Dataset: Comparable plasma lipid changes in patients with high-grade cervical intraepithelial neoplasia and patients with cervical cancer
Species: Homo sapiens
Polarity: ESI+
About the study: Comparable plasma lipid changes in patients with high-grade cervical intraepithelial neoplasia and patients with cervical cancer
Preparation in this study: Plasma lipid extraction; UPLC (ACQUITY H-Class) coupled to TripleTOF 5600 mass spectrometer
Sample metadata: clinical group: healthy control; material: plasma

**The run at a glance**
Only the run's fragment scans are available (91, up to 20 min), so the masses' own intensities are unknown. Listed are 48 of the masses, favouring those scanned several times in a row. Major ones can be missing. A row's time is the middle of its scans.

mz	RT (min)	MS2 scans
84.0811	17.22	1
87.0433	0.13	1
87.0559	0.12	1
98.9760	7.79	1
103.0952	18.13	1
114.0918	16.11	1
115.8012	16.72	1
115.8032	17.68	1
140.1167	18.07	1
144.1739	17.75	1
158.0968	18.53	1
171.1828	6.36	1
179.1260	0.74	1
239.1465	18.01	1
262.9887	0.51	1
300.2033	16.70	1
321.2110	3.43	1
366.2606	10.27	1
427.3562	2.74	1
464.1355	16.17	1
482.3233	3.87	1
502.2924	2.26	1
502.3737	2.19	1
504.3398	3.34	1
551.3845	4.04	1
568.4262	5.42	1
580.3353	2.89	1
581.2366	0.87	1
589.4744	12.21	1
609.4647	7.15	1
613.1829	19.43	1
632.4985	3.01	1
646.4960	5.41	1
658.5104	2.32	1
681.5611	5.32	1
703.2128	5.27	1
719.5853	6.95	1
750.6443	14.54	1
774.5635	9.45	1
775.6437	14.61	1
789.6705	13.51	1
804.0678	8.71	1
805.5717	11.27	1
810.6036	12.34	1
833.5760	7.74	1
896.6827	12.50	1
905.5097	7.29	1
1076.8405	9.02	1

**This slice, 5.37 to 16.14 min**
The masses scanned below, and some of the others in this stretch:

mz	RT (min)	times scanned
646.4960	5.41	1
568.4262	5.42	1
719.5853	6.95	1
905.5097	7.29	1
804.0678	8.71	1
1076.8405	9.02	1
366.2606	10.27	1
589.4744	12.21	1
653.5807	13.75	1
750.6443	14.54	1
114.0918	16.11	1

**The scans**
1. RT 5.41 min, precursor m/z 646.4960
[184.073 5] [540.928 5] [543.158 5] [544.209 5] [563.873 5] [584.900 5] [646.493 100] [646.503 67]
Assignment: Best ion formula, uncertain: C35H70N2O6P+. The selected precursor is its M+1 isotope peak.

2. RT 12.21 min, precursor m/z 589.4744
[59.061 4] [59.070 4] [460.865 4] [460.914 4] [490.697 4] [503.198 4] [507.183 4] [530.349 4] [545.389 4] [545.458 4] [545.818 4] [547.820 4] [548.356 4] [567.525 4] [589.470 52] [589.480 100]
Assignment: Best ion formula, uncertain: C35H66NaO5+. This ion alone may not settle the call.

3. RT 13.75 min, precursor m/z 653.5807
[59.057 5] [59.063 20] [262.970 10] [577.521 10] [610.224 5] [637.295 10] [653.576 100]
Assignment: Best ion formula, uncertain: C39H77N2O5+. This ion alone may not settle the call.

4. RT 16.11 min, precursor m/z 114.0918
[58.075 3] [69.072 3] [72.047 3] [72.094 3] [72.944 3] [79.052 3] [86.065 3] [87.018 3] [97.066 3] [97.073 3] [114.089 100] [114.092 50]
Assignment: Best ion formula, uncertain: C6H12NO+. This scan alone may not settle the call.

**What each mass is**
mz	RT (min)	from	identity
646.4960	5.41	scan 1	perhaps an isotope peak of C35H70N2O6P+
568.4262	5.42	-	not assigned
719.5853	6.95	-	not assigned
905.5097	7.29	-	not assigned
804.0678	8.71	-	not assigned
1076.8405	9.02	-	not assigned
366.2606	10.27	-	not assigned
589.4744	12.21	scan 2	tentatively C35H66NaO5+
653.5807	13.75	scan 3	tentatively C39H77N2O5+
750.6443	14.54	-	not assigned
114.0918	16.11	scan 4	tentatively C6H12NO+